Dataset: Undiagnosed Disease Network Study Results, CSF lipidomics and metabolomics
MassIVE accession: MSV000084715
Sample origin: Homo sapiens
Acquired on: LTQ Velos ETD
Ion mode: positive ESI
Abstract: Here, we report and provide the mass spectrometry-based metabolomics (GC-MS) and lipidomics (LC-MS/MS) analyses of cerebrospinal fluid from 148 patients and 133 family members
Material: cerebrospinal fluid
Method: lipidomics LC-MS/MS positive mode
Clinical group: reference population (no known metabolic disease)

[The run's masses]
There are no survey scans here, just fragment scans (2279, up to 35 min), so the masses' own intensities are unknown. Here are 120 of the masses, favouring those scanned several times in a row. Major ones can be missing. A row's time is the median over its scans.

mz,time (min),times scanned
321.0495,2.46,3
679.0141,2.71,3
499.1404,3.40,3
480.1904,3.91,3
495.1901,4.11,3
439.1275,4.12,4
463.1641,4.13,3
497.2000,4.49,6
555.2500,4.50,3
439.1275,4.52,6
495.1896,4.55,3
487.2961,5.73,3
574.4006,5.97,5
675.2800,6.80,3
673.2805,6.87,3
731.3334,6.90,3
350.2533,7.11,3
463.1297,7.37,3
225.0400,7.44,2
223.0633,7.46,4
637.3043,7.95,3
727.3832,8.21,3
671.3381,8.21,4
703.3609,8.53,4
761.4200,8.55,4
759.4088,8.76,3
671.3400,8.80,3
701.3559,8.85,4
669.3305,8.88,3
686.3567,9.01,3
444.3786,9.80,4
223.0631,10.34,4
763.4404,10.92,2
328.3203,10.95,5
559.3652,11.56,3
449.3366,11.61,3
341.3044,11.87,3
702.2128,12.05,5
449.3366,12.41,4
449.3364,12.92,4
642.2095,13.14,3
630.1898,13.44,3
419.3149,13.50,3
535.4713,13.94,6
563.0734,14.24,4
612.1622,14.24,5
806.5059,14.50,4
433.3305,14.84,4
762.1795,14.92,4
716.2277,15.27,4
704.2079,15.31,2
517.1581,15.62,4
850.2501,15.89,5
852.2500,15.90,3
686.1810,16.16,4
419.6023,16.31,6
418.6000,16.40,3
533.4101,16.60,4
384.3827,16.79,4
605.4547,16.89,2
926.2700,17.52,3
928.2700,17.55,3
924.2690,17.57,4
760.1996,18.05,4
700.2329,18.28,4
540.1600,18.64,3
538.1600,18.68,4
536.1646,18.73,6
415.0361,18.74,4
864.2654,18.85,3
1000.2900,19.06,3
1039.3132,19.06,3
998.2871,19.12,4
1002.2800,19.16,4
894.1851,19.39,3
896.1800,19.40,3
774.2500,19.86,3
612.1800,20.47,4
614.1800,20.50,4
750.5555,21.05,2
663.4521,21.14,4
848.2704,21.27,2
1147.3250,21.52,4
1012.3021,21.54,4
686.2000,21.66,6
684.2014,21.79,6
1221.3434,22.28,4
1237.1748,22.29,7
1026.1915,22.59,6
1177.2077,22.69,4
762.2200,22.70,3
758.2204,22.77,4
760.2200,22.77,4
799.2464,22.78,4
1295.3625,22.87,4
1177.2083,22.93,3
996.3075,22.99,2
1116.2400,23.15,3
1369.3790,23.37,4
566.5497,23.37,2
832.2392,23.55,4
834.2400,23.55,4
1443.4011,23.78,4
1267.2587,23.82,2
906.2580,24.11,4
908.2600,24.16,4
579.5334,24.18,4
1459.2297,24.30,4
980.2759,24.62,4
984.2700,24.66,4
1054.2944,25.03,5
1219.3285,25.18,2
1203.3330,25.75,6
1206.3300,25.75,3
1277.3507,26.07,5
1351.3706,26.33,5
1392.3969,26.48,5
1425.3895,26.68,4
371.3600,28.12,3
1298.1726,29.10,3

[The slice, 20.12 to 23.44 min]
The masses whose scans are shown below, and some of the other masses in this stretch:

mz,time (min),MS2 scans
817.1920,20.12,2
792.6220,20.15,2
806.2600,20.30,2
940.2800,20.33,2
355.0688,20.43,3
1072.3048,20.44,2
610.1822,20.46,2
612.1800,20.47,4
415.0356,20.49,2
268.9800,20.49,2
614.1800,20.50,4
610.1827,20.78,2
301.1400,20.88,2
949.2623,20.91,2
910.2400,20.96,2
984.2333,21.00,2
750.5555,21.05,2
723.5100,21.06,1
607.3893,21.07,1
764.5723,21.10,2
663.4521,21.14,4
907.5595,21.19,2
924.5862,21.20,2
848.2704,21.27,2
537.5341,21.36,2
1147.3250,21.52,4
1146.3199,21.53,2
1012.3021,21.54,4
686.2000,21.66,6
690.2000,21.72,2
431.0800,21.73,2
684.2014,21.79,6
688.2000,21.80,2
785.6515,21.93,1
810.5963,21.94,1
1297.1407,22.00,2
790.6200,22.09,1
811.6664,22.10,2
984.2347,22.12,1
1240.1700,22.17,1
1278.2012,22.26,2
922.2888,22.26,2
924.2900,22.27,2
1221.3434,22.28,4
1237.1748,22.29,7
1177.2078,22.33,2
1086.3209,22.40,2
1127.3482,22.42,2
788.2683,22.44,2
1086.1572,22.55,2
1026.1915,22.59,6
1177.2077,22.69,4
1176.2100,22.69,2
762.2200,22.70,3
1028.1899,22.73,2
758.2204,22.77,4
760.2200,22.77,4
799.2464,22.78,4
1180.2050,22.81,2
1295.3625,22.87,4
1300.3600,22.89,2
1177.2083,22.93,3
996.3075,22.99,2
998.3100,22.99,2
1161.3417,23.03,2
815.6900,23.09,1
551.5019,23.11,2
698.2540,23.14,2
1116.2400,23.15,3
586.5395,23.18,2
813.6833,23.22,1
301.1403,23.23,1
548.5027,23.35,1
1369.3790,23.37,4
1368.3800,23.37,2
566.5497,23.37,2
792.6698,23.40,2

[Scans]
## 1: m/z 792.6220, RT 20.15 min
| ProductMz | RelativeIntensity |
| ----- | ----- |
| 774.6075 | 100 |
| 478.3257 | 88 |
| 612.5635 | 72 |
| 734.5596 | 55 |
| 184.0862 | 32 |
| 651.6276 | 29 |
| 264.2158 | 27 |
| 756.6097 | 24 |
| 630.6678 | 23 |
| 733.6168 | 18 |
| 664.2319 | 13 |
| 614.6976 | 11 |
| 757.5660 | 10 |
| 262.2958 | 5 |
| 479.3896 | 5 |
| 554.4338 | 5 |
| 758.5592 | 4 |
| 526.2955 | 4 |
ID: Precursor loses H2O to 774.6075, C6H12O6 to 612.5635. Formula: undetermined. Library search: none.

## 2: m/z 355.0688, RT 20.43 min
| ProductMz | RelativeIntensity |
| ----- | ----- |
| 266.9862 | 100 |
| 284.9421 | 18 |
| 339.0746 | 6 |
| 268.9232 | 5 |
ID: Reads as siloxane background ion. This scan alone may not settle the call. Confidence 0.93.

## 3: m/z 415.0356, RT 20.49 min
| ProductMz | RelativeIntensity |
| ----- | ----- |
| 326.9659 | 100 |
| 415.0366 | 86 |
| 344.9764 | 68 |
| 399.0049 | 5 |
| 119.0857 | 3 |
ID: Reads as inorganic or metal-containing ion. Confidence 0.80.

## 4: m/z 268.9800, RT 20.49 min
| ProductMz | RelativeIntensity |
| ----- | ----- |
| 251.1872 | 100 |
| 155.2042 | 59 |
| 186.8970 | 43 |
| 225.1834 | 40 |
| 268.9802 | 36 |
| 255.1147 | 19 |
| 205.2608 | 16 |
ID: Reads as inorganic or metal-containing ion. This scan alone may not settle the call. Confidence 0.77.

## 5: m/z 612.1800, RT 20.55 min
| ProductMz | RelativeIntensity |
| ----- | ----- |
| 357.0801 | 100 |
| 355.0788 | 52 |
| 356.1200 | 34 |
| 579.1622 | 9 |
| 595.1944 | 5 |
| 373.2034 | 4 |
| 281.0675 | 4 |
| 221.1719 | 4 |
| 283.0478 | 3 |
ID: Reads as siloxane background ion. This scan alone may not settle the call. Confidence 0.91.

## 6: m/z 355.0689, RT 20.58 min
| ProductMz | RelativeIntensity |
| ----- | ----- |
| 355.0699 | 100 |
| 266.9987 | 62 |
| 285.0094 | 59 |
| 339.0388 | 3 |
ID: Reads as siloxane background ion. Confidence 0.95.

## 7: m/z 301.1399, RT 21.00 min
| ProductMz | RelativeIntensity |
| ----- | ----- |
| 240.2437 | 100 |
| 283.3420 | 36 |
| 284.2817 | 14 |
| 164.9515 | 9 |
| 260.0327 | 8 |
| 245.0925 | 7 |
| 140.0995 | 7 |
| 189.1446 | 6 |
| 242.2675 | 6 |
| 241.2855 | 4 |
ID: Ion formula probably C16H22NaO4+. This scan alone may not settle the call.

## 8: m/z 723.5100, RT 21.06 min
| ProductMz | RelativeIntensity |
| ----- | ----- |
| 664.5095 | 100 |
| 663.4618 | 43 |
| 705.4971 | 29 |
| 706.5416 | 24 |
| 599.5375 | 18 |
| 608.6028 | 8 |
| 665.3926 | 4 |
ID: Precursor loses H2O to 705.4971. Candidate ion formulas, none certain: C39H71N4O6S+ 0.16. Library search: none.

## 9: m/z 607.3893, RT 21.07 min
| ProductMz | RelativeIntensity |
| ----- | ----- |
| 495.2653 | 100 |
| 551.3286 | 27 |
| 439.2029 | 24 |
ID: Ion C38H56O4P+, likely [M+H]+ of C38H55O4P; structure open. Confidence 0.88. Class: Organic phosphoric acids and derivatives.
Structure candidates for C38H55O4P [M+H]+, most likely first:
- CC(C)(C)c1ccc(OP(=O)(Oc2ccc(C(C)(C)C)cc2C(C)(C)C)Oc2ccc(C(C)(C)C)cc2C(C)(C)C)cc1 (in silico) (0.16)
- (2-tert-butylphenyl) bis(2,4-ditert-butylphenyl) phosphate, CC(C)(C)c1ccc(OP(=O)(Oc2ccccc2C(C)(C)C)Oc2ccc(C(C)(C)C)cc2C(C)(C)C)c(C(C)(C)C)c1 (0.04)
- none of these (0.80)
Fragment ions:
- 439.2029 C26H32O4P+
- 495.2653 C30H40O4P+
- 551.3286 C34H48O4P+ (C4H8 lost)

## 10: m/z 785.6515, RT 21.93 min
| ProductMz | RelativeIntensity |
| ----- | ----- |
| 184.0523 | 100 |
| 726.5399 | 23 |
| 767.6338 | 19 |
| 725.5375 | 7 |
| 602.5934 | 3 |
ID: Ion formula probably C45H90N2O6P+. This scan alone may not settle the call. Confidence 0.79.

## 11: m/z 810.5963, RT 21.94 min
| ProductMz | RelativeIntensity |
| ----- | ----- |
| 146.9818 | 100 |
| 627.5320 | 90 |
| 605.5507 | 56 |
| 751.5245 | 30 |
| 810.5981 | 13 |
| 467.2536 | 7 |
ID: The ion is C44H86NNaO8P+. This scan alone may not settle the call. Confidence 0.92.
Fragment ions:
- 146.9818 C2H5NaO4P+
- 467.2536 C23H41NaO6P+
- 751.5245 C41H77NaO8P+ (C3H9N lost)
- 810.5981 C44H86NNaO8P+ (precursor)

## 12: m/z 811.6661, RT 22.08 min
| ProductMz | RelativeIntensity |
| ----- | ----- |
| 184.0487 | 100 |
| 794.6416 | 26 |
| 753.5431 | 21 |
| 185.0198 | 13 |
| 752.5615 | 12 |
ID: Ion formula probably C47H92N2O6P+. This scan alone may not settle the call.

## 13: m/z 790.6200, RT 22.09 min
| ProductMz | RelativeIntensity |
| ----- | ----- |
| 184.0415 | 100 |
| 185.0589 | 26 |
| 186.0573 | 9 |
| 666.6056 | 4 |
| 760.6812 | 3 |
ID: Ion formula probably C44H87NO8P+. The selected precursor is its M+2 isotope peak.

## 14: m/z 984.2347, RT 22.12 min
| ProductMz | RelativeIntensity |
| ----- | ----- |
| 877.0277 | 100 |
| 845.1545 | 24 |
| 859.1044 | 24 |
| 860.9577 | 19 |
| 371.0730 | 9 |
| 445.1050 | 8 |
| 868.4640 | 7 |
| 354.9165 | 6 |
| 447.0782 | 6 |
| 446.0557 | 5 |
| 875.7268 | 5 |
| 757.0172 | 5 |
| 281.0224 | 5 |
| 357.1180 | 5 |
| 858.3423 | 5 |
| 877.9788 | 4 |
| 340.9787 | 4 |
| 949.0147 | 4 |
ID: Reads as siloxane background ion. This scan alone may not settle the call. Confidence 0.93.

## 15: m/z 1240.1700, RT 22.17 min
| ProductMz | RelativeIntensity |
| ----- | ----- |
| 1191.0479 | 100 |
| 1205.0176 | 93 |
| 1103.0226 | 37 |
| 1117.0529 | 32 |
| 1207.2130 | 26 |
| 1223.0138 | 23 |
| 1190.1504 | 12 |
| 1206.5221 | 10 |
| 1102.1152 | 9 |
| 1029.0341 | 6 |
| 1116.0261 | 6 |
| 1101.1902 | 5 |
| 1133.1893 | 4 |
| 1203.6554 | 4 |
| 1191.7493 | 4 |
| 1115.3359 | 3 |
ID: The ion is C76H152N4NaO6+. This ion alone may not settle the call. Some main peaks are unassigned, so the spectrum may be mixed.

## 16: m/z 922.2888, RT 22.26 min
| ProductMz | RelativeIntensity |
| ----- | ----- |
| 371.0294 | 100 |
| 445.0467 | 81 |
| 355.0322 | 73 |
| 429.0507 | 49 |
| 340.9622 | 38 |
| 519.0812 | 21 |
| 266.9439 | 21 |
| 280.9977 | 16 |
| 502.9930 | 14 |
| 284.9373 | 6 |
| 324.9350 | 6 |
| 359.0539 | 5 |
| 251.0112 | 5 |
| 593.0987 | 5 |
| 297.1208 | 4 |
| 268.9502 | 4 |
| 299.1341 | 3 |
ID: Reads as siloxane background ion. This scan alone may not settle the call. Confidence 0.93.

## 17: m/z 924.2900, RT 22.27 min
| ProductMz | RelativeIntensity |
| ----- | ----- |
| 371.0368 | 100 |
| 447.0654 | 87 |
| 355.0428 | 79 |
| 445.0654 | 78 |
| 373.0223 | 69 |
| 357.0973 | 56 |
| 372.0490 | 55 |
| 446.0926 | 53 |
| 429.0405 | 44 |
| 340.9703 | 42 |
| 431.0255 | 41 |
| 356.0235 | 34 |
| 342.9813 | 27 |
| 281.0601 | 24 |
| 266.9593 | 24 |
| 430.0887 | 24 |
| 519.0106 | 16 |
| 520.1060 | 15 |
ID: Reads as siloxane background ion. This scan alone may not settle the call. Confidence 0.93.

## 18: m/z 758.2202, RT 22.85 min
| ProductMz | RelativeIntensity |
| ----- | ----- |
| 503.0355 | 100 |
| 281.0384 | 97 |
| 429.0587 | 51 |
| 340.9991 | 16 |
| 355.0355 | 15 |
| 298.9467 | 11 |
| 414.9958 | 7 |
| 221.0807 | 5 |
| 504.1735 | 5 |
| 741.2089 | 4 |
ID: Reads as siloxane background ion. This scan alone may not settle the call. Confidence 0.93.

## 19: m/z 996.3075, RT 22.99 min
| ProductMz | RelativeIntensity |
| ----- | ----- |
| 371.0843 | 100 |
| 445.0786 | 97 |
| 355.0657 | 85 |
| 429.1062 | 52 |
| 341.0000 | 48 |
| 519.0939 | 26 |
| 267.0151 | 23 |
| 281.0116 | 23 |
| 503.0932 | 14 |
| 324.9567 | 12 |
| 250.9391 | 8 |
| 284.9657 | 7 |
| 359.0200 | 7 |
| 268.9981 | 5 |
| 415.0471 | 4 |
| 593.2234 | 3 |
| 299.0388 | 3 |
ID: Reads as siloxane background ion. This scan alone may not settle the call. Confidence 0.93.

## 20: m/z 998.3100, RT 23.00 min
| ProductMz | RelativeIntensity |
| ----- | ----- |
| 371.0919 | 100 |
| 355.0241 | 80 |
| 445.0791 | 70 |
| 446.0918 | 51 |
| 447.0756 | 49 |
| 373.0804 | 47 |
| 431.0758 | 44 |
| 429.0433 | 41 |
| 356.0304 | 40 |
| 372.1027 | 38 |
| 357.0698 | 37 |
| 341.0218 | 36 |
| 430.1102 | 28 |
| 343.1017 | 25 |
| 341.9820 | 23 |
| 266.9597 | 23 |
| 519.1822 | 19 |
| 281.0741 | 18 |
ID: Reads as siloxane background ion. This scan alone may not settle the call. Confidence 0.93.

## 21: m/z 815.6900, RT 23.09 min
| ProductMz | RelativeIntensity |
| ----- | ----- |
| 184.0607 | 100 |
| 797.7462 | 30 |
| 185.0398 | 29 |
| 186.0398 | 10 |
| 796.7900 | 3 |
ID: Ion formula probably C47H94N2O6P+. The selected precursor is its M+2 isotope peak.

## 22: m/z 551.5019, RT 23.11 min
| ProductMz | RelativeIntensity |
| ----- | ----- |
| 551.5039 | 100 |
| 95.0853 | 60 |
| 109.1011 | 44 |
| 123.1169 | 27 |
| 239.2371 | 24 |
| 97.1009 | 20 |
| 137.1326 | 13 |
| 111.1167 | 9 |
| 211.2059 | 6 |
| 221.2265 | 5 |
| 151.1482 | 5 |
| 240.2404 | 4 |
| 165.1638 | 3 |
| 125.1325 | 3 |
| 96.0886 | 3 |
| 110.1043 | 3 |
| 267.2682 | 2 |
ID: The ion is C35H67O4+. Confidence 1.00. Class: Glycerolipids.
Fragment ions:
- 95.0853 C7H11+
- 97.1009 C7H13+
- 109.1011 C8H13+
- 111.1167 C8H15+
- 123.1169 C9H15+
- 125.1325 C9H17+
- 137.1326 C10H17+
- 151.1482 C11H19+
- 165.1638 C12H21+
- 211.2059 C14H27O+
- 221.2265 C16H29+
- 239.2371 C16H31O+
- 551.5039 C35H67O4+ (precursor)

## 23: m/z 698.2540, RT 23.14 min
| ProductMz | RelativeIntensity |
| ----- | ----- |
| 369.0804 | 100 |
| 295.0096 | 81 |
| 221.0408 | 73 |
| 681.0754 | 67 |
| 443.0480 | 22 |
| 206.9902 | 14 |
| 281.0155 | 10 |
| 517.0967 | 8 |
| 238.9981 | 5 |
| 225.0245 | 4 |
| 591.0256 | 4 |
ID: Reads as siloxane background ion. This scan alone may not settle the call. Confidence 0.93.

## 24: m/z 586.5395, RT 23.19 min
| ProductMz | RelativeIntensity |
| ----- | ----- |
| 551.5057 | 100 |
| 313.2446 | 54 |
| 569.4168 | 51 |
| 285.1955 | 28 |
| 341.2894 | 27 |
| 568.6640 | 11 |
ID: The ion is C35H72NO5+.

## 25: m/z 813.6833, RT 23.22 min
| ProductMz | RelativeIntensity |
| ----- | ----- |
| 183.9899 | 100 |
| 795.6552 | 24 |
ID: Ion formula probably C47H94N2O6P+. This scan alone may not settle the call. Confidence 0.76.

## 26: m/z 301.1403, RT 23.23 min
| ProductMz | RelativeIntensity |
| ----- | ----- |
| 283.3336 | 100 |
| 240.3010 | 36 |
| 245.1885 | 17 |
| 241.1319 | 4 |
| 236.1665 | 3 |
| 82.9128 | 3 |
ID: The ion is C16H22NaO4+. This ion alone may not settle the call.

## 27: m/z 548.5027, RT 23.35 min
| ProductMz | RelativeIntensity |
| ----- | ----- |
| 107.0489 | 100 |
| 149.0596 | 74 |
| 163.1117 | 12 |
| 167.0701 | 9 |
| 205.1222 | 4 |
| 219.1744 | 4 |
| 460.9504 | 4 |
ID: [M+NH4]+ of C35H62O3; probably Irganox 1076, CCCCCCCCCCCCCCCCCCOC(=O)CCc1cc(C(C)(C)C)c(O)c(C(C)(C)C)c1 or a near isomer. Confidence 0.81.
Fragment ions:
- 107.0489 C7H7O+
- 149.0596 C9H9O2+
- 163.1117 C11H15O+
- 167.0701 C9H11O3+
- 205.1222 C13H17O2+

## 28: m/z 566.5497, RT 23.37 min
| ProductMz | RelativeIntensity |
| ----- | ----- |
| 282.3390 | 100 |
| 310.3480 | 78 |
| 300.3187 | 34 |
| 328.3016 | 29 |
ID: Ion formula probably C36H72NO3+. This scan alone may not settle the call. Some main peaks are unassigned, so the spectrum may be mixed.

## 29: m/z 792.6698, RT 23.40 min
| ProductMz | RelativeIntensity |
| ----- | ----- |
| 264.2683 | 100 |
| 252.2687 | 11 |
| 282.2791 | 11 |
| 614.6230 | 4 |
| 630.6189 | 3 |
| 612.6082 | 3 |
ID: Probably HexCer 42:2;O2, C48H91NO8, as [M+H-H2O]+. This scan alone may not settle the call. Confidence 0.78.
Fragment ions:
- 252.2687 C17H34N+
- 264.2683 C18H34N+
- 282.2791 C18H36NO+
- 614.6230 C42H80NO+

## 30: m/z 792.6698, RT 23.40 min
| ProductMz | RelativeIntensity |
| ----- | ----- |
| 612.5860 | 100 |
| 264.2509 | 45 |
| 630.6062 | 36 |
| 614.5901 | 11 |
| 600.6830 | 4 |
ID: A weak lead: HexCer 42:2;O2, C48H91NO8, [M+H-H2O]+. Confidence 0.62.
Fragment ions:
- 630.6062 C38H80NO5+

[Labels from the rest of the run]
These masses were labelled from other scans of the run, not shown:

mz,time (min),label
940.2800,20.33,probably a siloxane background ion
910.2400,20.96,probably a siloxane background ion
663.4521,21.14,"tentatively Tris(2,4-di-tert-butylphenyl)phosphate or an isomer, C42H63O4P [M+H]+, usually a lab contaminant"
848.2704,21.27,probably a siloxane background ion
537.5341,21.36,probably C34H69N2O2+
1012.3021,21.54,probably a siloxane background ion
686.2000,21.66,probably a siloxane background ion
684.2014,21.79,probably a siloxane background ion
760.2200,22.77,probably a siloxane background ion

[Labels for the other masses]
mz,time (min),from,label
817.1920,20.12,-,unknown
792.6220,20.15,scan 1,unknown
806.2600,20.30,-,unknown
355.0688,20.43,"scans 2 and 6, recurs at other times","probably a siloxane background ion (perhaps background, or a peak's tail)"
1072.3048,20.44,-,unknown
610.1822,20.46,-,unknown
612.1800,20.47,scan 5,probably a siloxane background ion
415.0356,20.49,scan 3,probably an inorganic or metal-containing ion
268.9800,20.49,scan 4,probably an inorganic or metal-containing ion
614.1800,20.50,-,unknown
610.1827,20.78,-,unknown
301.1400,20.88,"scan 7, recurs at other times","tentatively C16H22NaO4+ (perhaps background, or a peak's tail)"
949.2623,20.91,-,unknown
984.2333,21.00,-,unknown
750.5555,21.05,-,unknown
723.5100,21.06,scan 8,unknown
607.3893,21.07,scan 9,probably C38H55O4P [M+H]+
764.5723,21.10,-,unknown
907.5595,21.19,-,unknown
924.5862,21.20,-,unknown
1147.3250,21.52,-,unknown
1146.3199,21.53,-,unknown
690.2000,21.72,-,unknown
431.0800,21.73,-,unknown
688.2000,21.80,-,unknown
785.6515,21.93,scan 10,tentatively C45H90N2O6P+
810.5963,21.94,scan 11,probably C44H86NNaO8P+
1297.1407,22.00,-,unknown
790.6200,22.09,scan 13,perhaps an isotope peak of C44H87NO8P+
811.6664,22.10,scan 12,tentatively C47H92N2O6P+
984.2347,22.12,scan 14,probably a siloxane background ion
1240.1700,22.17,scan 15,probably C76H152N4NaO6+ (the spectrum may be mixed)
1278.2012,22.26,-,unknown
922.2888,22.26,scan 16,probably a siloxane background ion
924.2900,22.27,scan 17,probably a siloxane background ion
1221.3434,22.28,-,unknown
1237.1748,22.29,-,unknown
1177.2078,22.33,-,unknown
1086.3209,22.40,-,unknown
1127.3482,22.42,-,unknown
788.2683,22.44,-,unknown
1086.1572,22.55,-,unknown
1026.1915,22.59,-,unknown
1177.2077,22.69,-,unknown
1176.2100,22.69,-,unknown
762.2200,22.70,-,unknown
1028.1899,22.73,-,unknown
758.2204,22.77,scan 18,probably a siloxane background ion
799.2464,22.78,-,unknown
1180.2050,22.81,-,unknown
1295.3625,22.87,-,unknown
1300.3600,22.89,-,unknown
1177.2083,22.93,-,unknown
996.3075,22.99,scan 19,probably a siloxane background ion
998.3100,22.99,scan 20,probably a siloxane background ion
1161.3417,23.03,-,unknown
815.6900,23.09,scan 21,perhaps an isotope peak of C47H94N2O6P+
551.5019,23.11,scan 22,C35H67O4+
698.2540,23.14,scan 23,probably a siloxane background ion
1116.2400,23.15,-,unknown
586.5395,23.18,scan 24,probably C35H72NO5+
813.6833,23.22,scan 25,tentatively C47H94N2O6P+
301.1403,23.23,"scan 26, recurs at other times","probably C16H22NaO4+ (perhaps background, or a peak's tail)"
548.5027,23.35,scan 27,"likely Irganox 1076 or an isomer, C35H62O3 [M+NH4]+, usually a lab contaminant"
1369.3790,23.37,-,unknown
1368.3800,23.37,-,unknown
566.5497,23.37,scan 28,tentatively C36H72NO3+ (the spectrum may be mixed)
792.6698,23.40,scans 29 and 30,"likely HexCer 42:2;O2, C48H91NO8 [M+H-H2O]+"